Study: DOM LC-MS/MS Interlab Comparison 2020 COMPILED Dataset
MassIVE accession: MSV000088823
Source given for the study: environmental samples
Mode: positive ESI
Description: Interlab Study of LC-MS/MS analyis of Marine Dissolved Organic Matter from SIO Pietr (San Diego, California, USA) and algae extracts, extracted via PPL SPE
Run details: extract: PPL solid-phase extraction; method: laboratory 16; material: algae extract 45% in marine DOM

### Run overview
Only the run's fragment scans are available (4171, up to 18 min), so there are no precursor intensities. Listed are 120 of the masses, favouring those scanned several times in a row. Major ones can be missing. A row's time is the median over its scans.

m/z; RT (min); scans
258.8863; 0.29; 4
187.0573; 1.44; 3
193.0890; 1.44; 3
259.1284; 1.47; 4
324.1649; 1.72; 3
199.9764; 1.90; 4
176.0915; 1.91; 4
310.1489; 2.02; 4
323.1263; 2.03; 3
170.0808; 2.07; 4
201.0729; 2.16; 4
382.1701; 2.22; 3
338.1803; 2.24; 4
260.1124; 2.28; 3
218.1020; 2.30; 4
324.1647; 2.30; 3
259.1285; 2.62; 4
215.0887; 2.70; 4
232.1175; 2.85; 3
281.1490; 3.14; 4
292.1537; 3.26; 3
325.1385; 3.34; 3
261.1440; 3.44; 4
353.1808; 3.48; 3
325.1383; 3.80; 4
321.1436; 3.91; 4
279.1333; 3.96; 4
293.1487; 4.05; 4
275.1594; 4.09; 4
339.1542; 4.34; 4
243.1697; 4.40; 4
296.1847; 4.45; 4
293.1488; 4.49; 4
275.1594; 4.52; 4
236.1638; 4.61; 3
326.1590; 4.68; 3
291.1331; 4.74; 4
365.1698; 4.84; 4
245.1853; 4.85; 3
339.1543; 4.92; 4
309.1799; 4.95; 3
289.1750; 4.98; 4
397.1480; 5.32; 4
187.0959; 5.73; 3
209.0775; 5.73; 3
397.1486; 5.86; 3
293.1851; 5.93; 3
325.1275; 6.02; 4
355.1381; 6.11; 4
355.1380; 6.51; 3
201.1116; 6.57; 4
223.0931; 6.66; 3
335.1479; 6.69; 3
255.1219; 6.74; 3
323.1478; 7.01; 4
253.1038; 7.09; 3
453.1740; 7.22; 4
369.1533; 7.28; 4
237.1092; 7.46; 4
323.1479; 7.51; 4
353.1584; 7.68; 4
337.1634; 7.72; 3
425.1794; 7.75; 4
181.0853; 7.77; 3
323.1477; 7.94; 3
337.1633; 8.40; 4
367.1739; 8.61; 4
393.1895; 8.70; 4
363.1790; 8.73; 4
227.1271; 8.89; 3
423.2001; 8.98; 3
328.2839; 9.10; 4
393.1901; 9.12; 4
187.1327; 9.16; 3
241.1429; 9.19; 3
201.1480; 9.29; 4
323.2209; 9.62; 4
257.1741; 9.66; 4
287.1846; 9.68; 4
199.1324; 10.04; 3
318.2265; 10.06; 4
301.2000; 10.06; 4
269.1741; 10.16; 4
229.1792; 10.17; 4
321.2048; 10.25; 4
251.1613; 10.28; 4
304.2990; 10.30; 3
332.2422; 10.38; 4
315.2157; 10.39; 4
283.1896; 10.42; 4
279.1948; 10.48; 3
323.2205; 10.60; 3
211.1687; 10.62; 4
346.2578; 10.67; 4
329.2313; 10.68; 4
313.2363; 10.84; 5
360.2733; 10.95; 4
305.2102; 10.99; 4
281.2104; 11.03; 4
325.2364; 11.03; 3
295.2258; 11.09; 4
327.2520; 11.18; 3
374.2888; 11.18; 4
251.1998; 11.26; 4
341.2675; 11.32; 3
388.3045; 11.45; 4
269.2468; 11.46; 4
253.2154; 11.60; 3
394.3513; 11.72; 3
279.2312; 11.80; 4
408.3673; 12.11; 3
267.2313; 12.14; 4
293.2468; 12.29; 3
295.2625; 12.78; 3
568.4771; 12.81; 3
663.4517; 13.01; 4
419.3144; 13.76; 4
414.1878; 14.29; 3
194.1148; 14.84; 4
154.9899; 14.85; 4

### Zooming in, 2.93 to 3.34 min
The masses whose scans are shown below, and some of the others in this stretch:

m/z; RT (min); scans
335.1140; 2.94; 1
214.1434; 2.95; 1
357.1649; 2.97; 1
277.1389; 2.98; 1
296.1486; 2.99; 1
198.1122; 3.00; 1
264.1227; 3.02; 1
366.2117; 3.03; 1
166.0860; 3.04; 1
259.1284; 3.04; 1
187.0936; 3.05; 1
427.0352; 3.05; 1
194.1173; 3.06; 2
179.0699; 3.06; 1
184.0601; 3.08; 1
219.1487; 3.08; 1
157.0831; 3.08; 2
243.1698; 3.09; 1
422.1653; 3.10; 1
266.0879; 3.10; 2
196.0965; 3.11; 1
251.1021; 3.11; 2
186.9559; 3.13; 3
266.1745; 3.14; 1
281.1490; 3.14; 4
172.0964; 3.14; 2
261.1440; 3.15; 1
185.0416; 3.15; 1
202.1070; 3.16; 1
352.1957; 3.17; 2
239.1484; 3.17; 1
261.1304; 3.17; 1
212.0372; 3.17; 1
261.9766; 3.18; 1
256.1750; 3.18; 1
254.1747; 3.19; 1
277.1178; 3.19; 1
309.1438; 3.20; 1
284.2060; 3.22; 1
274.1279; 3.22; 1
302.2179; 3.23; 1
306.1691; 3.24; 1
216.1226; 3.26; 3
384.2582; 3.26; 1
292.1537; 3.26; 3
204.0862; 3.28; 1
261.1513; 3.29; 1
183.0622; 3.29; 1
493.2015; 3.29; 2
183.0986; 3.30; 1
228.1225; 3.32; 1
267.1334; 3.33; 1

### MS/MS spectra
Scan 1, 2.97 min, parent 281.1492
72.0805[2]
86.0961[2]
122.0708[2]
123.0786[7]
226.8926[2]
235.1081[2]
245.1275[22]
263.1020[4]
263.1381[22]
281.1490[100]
The ion is C14H21N2O4+. Confidence 1.00.
Peaks: 281.1490 precursor; 263.1381 C14H19N2O3+ (loss of H2O); 245.1275 C14H17N2O2+ (loss of 2 H2O); 86.0961 C5H12N+ (loss of C9H9NO4); 72.0805 C4H10N+

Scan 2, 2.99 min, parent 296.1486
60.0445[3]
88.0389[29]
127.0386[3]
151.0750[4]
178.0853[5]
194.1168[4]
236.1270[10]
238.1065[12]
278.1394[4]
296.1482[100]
The ion is C15H22NO5+. Confidence 0.98.
Peaks: 296.1482 precursor; 238.1065 C12H16NO4+ (loss of C3H6O); 236.1270 C13H18NO3+ (loss of C2H4O2); 194.1168 C11H16NO2+ (loss of C4H6O3); 178.0853 C10H12NO2+ (loss of C5H10O3); 151.0750 C9H11O2+ (loss of C6H11NO3); 127.0386 C6H7O3+ (loss of C9H15NO2); 88.0389 C3H6NO2+; 60.0445 C2H6NO+

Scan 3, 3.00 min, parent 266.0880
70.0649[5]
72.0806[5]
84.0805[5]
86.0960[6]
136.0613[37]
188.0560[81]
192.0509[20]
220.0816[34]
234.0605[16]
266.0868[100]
Likely formula C10H11N5O4 ([M+H]+, ion C10H12N5O4+). Confidence 0.96. Class: Carboxylic acids and derivatives.
Chance of each structure for C10H11N5O4 [M+H]+: COC(=O)CC(Nc1ncnc2nc[nH]c12)C(=O)O (in silico), p=0.10; 2-(7H-purin-6-ylamino)pentanedioic acid, O=C(O)CCC(Nc1ncnc2nc[nH]c12)C(=O)O, p=0.04; other, p=0.86
Peaks: 266.0868 precursor; 234.0605 C9H8N5O3+ (loss of CH4O); 220.0816 C9H10N5O2+ (loss of CH2O2); 192.0509 C7H6N5O2+ (loss of C3H6O2); 188.0560 C8H6N5O+ (loss of C2H6O3); 136.0613 C5H6N5+ (loss of C5H6O4); 70.0649 C4H8N+ (loss of C6H4N4O4)

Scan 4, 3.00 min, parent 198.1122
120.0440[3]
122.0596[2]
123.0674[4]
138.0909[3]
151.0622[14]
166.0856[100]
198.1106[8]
Likely formula C10H15NO3 ([M+H]+, ion C10H16NO3+). Confidence 0.98.
Peaks: 198.1106 precursor; 166.0856 C9H12NO2+ (loss of CH4O); 151.0622 C8H9NO2+•

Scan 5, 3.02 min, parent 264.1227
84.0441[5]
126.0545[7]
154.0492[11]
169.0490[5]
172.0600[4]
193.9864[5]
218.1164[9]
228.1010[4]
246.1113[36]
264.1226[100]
The ion is C14H18NO4+. Confidence 1.00.
Peaks: 264.1226 precursor; 246.1113 C14H16NO3+ (loss of H2O); 228.1010 C14H14NO2+ (loss of 2 H2O); 218.1164 C13H16NO2+ (loss of CH2O2); 172.0600 C7H10NO4+ (loss of C7H8); 169.0490 C8H9O4+ (loss of C6H9N); 154.0492 C7H8NO3+ (loss of C7H10O); 126.0545 C6H8NO2+ (loss of C8H10O2); 84.0441 C4H6NO+ (loss of C10H12O3)

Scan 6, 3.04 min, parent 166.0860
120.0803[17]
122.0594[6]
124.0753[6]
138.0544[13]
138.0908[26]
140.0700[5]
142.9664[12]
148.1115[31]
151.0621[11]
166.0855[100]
The ion is C9H12NO2+. Confidence 1.00.
Peaks: 166.0855 precursor; 151.0621 C8H9NO2+•; 140.0700 C7H10NO2+ (loss of C2H2); 138.0908 C8H12NO+ (loss of CO); 138.0544 C7H8NO2+ (loss of C2H4); 124.0753 C7H10NO+ (loss of C2H2O); 122.0594 C7H8NO+ (loss of C2H4O); 120.0803 C8H10N+ (loss of CH2O2)

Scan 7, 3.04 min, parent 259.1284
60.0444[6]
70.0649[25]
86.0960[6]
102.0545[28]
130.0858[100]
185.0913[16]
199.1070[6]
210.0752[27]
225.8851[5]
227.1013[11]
Likely formula C11H18N2O5 ([M+H]+, ion C11H19N2O5+). Confidence 0.95. Class: Carboxylic acids and derivatives.
Peaks: 227.1013 C10H15N2O4+ (loss of CH4O); 210.0752 C10H12NO4+; 199.1070 C9H15N2O3+ (loss of C2H4O2); 185.0913 C8H13N2O3+ (loss of C3H6O2); 130.0858 C6H12NO2+ (loss of C5H7NO3); 102.0545 C4H8NO2+ (loss of C7H11NO3); 86.0960 C5H12N+ (loss of C6H7NO5); 70.0649 C4H8N+ (loss of C7H11NO5); 60.0444 C2H6NO+ (loss of C9H13NO4)

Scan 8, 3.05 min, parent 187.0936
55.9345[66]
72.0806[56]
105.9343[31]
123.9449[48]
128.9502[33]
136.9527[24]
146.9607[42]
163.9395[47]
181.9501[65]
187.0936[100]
Not annotated.

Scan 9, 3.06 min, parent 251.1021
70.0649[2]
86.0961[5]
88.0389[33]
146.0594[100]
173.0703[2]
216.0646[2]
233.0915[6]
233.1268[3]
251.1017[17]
Likely formula C12H14N2O4 ([M+H]+, ion C12H15N2O4+). Confidence 0.79.
Chance of each structure for C12H14N2O4 [M+H]+: COC(=O)C(N)CC1(O)C(=O)Nc2ccccc21 (in silico), p=0.10; other, p=0.90
Peaks: 251.1017 precursor; 233.0915 C12H13N2O3+ (loss of H2O); 146.0594 C9H8NO+ (loss of C3H7NO3); 88.0389 C3H6NO2+ (loss of C9H9NO2)

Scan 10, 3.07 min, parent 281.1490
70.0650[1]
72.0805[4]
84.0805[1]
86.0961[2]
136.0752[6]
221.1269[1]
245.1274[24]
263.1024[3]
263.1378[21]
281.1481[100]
The ion is C14H21N2O4+. Confidence 0.95.
Peaks: 281.1481 precursor; 263.1378 C14H19N2O3+ (loss of H2O); 245.1274 C14H17N2O2+ (loss of 2 H2O); 221.1269 C12H17N2O2+ (loss of C2H4O2); 136.0752 C8H10NO+ (loss of C6H11NO3); 86.0961 C5H12N+ (loss of C9H9NO4); 84.0805 C5H10N+ (loss of C9H11NO4); 72.0805 C4H10N+; 70.0650 C4H8N+

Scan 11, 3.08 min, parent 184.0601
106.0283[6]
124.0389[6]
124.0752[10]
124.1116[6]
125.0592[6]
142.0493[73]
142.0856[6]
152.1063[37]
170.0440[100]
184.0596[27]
Likely formula C8H9NO4 ([M+H]+, ion C8H10NO4+). Confidence 0.97. Class: Pyridines and derivatives.
Peaks: 184.0596 precursor; 170.0440 C7H8NO4+ (loss of CH2); 142.0493 C6H8NO3+ (loss of C2H2O); 125.0592 C7H9O2+ (loss of CHNO2); 124.0389 C6H6NO2+ (loss of C2H4O2); 106.0283 C6H4NO+ (loss of C2H6O3)

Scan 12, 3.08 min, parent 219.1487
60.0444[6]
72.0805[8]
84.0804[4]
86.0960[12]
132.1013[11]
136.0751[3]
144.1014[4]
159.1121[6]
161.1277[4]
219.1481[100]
Likely formula C13H18N2O ([M+H]+, ion C13H19N2O+). Confidence 0.80. Class: Indoles and derivatives. A better scan would help confirm this.
Peaks: 219.1481 precursor; 136.0751 C8H10NO+ (loss of C5H9N); 86.0960 C5H12N+ (loss of C8H7NO); 84.0804 C5H10N+ (loss of C8H9NO); 72.0805 C4H10N+ (loss of C9H9NO); 60.0444 C2H6NO+ (loss of C11H13N)

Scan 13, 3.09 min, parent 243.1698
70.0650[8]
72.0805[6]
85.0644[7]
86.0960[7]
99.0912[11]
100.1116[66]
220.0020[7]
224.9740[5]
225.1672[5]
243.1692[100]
Likely formula C12H22N2O3 ([M+H]+, ion C12H23N2O3+). Confidence 0.95. Class: Carboxylic acids and derivatives.
Peaks: 243.1692 precursor; 100.1116 C6H14N+ (loss of C6H9NO3); 99.0912 C5H11N2+ (loss of C7H12O3); 86.0960 C5H12N+ (loss of C7H11NO3); 85.0644 C5H9O+ (loss of C7H14N2O2); 72.0805 C4H10N+ (loss of C8H13NO3); 70.0650 C4H8N+ (loss of C8H15NO3)

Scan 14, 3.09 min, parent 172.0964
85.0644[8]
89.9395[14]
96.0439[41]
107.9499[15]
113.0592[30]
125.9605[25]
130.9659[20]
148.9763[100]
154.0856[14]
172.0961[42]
Best ion formula, uncertain: C8H14NO3+. Much of the strong signal is not assigned to this ion.

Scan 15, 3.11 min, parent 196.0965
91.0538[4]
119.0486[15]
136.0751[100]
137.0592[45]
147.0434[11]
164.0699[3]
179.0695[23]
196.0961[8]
Putatively Tyrosine methyl ester (C10H13NO3, [M+H]+): COC(=O)C(N)Cc1ccc(O)cc1. Belongs to Organic acids and derivatives > Carboxylic acids and derivatives.
Peaks: 196.0961 precursor; 179.0695 C10H11O3+ (loss of NH3); 147.0434 C9H7O2+; 137.0592 C8H9O2+ (loss of C2H5NO); 136.0751 C8H10NO+ tyrosine immonium; 119.0486 C8H7O+ (loss of C2H7NO2); 91.0538 C7H7+ benzyl/tropylium

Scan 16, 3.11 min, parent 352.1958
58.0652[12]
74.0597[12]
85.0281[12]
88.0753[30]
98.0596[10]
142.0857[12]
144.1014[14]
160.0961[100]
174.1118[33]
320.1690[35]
Likely formula C15H29NO8 ([M+H]+, ion C15H30NO8+). Confidence 0.97. Class: Organooxygen compounds.
Peaks: 320.1690 C14H26NO7+ (loss of CH4O); 174.1118 C8H16NO3+ (loss of C7H14O5); 160.0961 C7H14NO3+ (loss of C8H16O5); 144.1014 C7H14NO2+; 142.0857 C7H12NO2+; 98.0596 C5H8NO+; 88.0753 C4H10NO+; 85.0281 C4H5O2+; 74.0597 C3H8NO+; 58.0652 C3H8N+

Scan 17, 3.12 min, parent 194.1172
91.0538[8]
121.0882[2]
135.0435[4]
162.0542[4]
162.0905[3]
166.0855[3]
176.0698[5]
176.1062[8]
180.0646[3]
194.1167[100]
The ion is C11H16NO2+. Confidence 1.00.
Peaks: 194.1167 precursor; 176.1062 C11H14NO+ (loss of H2O); 166.0855 C9H12NO2+ (loss of C2H4); 162.0905 C10H12NO+ (loss of CH4O); 135.0435 C8H7O2+ (loss of C3H9N); 121.0882 C8H11N+•; 91.0538 C7H7+ (loss of C4H9NO2)

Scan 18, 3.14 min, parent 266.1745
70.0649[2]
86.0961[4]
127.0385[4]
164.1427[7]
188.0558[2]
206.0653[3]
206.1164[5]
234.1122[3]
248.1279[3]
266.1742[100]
Likely formula C15H23NO3 ([M+H]+, ion C15H24NO3+). A better scan would help confirm this. Confidence 0.73.
Peaks: 266.1742 precursor; 206.1164 C12H16NO2+ (loss of C3H8O); 164.1427 C11H18N+ (loss of C4H6O3); 127.0385 C6H7O3+ (loss of C9H17N); 86.0961 C5H12N+ (loss of C10H12O3); 70.0649 C4H8N+ (loss of C11H16O3)

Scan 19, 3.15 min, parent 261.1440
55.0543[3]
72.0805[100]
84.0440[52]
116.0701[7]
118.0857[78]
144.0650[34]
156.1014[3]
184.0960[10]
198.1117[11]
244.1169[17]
Likely formula C11H20N2O5 ([M+H]+, ion C11H21N2O5+). Confidence 0.98. Class: Carboxylic acids and derivatives.
Chance of each structure for C11H20N2O5 [M+H]+: COC(=O)C(N)CCC(=O)NC(C(=O)O)C(C)C (in silico), p=0.12; other, p=0.88
Peaks: 244.1169 C11H18NO5+ (loss of NH3); 198.1117 C10H16NO3+ (loss of CH5NO2); 184.0960 C9H14NO3+ (loss of C2H7NO2); 144.0650 C6H10NO3+ (loss of C5H11NO2); 118.0857 C5H12NO2+ (loss of C6H9NO3); 116.0701 C5H10NO2+ (loss of C6H11NO3); 84.0440 C4H6NO+ (loss of C7H15NO4); 72.0805 C4H10N+ (loss of C7H11NO5)

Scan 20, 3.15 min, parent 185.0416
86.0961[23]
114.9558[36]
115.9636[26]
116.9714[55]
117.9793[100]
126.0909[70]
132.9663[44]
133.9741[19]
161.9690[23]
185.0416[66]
No annotation.

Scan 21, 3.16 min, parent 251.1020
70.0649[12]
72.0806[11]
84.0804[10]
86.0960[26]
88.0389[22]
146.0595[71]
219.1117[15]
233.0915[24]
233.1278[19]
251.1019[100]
The ion is C12H15N2O4+. Confidence 0.99.
Peaks: 251.1019 precursor; 233.0915 C12H13N2O3+ (loss of H2O); 146.0595 C9H8NO+ (loss of C3H7NO3); 88.0389 C3H6NO2+ (loss of C9H9NO2); 84.0804 C5H10N+ (loss of C7H5NO4); 72.0806 C4H10N+ (loss of C8H5NO4); 70.0649 C4H8N+ (loss of C8H7NO4)

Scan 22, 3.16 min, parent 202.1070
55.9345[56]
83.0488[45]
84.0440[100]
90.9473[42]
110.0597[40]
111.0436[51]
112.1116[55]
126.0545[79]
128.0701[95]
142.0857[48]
The ion is C9H16NO4+. Confidence 0.98.
Chance of each structure for C9H17NO5 [M+H-H2O]+: COC1OC(C)C(O)C(NC(C)=O)C1O, p=0.19; COC1C(O)OC(C)C(NC(C)=O)C1O, p=0.05; COC1C(O)C(C)OC(O)C1NC(C)=O (in silico), p=0.04; N-(2,4-dihydroxy-5-methoxy-6-methyloxan-3-yl)acetamide, COC1C(C)OC(O)C(NC(C)=O)C1O, p=0.04; other, p=0.68
Peaks: 142.0857 C7H12NO2+ (loss of C2H4O2); 128.0701 C6H10NO2+ (loss of C3H6O2); 126.0545 C6H8NO2+ (loss of C3H8O2); 112.1116 C7H14N+ (loss of C2H2O4); 111.0436 C6H7O2+ (loss of C3H9NO2); 110.0597 C6H8NO+ (loss of C3H8O3); 84.0440 C4H6NO+ (loss of C5H10O3); 83.0488 C5H7O+ (loss of C4H9NO3)

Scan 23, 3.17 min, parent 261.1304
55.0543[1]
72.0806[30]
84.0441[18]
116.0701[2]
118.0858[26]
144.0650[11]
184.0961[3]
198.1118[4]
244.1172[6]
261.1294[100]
The ion is C10H22NaO6+. This ion alone may not settle the call.

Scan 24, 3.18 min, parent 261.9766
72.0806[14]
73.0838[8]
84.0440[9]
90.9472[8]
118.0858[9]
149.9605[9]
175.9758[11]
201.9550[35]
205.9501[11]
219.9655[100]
Likely iron adduct ion: FeC7H10O7+. Confidence 0.81.

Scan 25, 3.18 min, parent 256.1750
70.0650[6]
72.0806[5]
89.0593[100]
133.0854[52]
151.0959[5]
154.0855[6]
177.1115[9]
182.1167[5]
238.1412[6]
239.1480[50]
[M+NH4]+ of C10H22O6, probably pentaethylene glycol, OCCOCCOCCOCCOCCO. Confidence 0.88. Class: Organooxygen compounds.
Chance of each structure for C10H22O6 [M+NH4]+: pentaethylene glycol, OCCOCCOCCOCCOCCO, p=0.88; other, p=0.12
Peaks: 239.1480 C10H23O6+ (loss of NH3); 177.1115 C8H17O4+; 154.0855 C8H12NO2+; 151.0959 C6H15O4+ (loss of C4H11NO2); 133.0854 C6H13O3+; 89.0593 C4H9O2+

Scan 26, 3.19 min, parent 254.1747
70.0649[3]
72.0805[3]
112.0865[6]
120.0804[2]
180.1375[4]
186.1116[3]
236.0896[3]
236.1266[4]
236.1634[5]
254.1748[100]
The ion is C14H24NO3+. Confidence 0.91.
Peaks: 254.1748 precursor; 236.1634 C14H22NO2+ (loss of H2O); 186.1116 C9H16NO3+ (loss of C5H8); 180.1375 C11H18NO+ (loss of C3H6O2); 120.0804 C8H10N+ (loss of C6H14O3); 72.0805 C4H10N+ (loss of C10H14O3); 70.0649 C4H8N+ (loss of C10H16O3)

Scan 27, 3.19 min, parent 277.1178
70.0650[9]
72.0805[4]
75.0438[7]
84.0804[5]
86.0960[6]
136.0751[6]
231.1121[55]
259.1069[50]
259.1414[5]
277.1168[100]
The ion is C14H17N2O4+. Confidence 1.00.
Peaks: 277.1168 precursor; 259.1069 C14H15N2O3+ (loss of H2O); 231.1121 C13H15N2O2+ (loss of CH2O2); 136.0751 C8H10NO+ (loss of C6H7NO3); 86.0960 C5H12N+ (loss of C9H5NO4); 84.0804 C5H10N+ (loss of C9H7NO4); 75.0438 C3H7O2+; 72.0805 C4H10N+; 70.0650 C4H8N+

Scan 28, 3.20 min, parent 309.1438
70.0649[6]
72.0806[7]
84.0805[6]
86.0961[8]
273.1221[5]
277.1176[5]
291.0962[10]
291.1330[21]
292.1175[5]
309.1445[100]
The ion is C15H21N2O5+. Confidence 0.99.
Peaks: 309.1445 precursor; 292.1175 C15H18NO5+ (loss of NH3); 291.1330 C15H19N2O4+ (loss of H2O); 277.1176 C14H17N2O4+ (loss of CH4O); 273.1221 C15H17N2O3+ (loss of 2 H2O); 86.0961 C5H12N+; 84.0805 C5H10N+; 72.0806 C4H10N+; 70.0649 C4H8N+

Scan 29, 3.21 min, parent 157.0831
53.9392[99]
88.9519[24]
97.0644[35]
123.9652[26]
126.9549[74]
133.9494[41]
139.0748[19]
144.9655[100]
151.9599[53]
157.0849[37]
No annotation.

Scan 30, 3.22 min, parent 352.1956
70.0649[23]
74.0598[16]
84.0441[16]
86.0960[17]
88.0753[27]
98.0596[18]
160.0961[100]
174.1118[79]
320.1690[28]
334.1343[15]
Likely formula C15H29NO8 ([M+H]+, ion C15H30NO8+). Confidence 0.96. Class: Organooxygen compounds.
Peaks: 320.1690 C14H26NO7+ (loss of CH4O); 174.1118 C8H16NO3+ (loss of C7H14O5); 160.0961 C7H14NO3+ (loss of C8H16O5); 98.0596 C5H8NO+; 88.0753 C4H10NO+; 86.0960 C5H12N+; 84.0441 C4H6NO+; 74.0598 C3H8NO+; 70.0649 C4H8N+

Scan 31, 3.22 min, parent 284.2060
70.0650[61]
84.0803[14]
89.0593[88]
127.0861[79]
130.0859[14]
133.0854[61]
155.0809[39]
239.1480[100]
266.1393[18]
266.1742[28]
The ion is C12H30NO6+. Confidence 0.96. Class: Organooxygen compounds. A better scan would help confirm this.
Peaks: 239.1480 C10H23O6+ (loss of C2H7N); 133.0854 C6H13O3+; 89.0593 C4H9O2+

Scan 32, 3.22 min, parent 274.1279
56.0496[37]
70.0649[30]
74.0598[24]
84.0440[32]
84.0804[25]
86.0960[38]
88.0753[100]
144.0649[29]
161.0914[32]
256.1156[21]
Likely formula C12H19NO6 ([M+H]+, ion C12H20NO6+). Confidence 0.80.
Peaks: 144.0649 C6H10NO3+ (loss of C6H10O3); 88.0753 C4H10NO+ (loss of C8H10O5); 86.0960 C5H12N+ (loss of C7H8O6); 84.0804 C5H10N+ (loss of C7H10O6); 84.0440 C4H6NO+ (loss of C8H14O5); 74.0598 C3H8NO+; 70.0649 C4H8N+; 56.0496 C3H6N+

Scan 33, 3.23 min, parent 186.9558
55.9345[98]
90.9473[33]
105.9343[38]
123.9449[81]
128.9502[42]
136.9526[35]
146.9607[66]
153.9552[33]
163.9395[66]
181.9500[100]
Reads as inorganic or metal-containing ion. Confidence 0.80.

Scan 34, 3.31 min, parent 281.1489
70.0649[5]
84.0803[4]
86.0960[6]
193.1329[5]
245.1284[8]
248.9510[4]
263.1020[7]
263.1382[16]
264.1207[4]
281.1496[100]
Best ion formula, uncertain: C14H21N2O4+. A better scan would help confirm this. Confidence 0.89.
Peaks: 281.1496 precursor; 263.1382 C14H19N2O3+ (loss of H2O); 245.1284 C14H17N2O2+ (loss of 2 H2O); 193.1329 C11H17N2O+ (loss of C3H4O3); 86.0960 C5H12N+ (loss of C9H9NO4); 84.0803 C5H10N+ (loss of C9H11NO4); 70.0649 C4H8N+

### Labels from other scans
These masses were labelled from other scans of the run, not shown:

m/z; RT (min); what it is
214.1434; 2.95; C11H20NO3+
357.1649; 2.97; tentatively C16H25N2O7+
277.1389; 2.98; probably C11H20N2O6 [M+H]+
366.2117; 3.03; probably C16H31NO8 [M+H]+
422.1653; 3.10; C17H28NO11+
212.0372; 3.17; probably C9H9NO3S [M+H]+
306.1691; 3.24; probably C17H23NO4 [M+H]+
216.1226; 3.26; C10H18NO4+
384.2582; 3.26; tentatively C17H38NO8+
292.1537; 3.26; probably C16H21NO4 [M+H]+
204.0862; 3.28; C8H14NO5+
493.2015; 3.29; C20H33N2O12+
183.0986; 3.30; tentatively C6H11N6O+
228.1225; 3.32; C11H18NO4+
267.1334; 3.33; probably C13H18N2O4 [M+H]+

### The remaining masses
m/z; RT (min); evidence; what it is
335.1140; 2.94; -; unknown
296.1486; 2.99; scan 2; C15H22NO5+
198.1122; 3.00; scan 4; probably C10H15NO3 [M+H]+
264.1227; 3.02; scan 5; C14H18NO4+
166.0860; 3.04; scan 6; C9H12NO2+
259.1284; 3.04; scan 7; probably C11H18N2O5 [M+H]+
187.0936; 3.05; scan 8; unknown
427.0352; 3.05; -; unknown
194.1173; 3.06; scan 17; C11H16NO2+
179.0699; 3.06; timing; probably [M+H-NH3]+ of the molecule that gives 196.0965 (putatively Tyrosine methyl ester)
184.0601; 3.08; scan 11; probably C8H9NO4 [M+H]+
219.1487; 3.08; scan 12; probably C13H18N2O [M+H]+
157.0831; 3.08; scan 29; unknown
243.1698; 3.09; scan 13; probably C12H22N2O3 [M+H]+
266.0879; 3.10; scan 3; probably C10H11N5O4 [M+H]+
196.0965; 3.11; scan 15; putatively Tyrosine methyl ester, C10H13NO3 [M+H]+
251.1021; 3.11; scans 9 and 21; probably C12H14N2O4 [M+H]+
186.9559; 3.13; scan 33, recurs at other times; probably an inorganic or metal-containing ion (perhaps background, or a peak's tail)
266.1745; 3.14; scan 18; probably C15H23NO3 [M+H]+
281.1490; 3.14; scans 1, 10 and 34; C14H21N2O4+
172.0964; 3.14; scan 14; tentatively C8H14NO3+ (the spectrum may be mixed)
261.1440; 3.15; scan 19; probably C11H20N2O5 [M+H]+
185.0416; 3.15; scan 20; unknown
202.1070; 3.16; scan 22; C9H16NO4+
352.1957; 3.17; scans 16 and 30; probably C15H29NO8 [M+H]+
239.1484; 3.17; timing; probably [M+H]+ of the molecule that gives 256.1750 (likely pentaethylene glycol), usually a lab contaminant
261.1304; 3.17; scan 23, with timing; probably [M+Na]+ of the molecule that gives 256.1750 (likely pentaethylene glycol), usually a lab contaminant
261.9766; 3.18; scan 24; probably an iron adduct ion
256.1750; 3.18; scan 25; likely pentaethylene glycol, C10H22O6 [M+NH4]+, usually a lab contaminant
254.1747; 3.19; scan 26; C14H24NO3+
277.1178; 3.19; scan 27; C14H17N2O4+
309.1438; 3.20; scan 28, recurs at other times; C15H21N2O5+ (perhaps background, or a peak's tail)
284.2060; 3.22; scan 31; probably C12H30NO6+
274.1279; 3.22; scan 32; probably C12H19NO6 [M+H]+
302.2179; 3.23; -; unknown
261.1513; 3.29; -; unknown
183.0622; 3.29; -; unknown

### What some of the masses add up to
- At 3.11 min, 2 masses probably come from one molecule, putatively Tyrosine methyl ester (C10H13NO3): 196.0965 [M+H]+ and 179.0699 [M+H-NH3]+.
- At 3.18 min, 3 masses probably come from one molecule, likely pentaethylene glycol (C10H22O6), usually a lab contaminant: 256.1750 [M+NH4]+, 239.1484 [M+H]+ and 261.1304 [M+Na]+.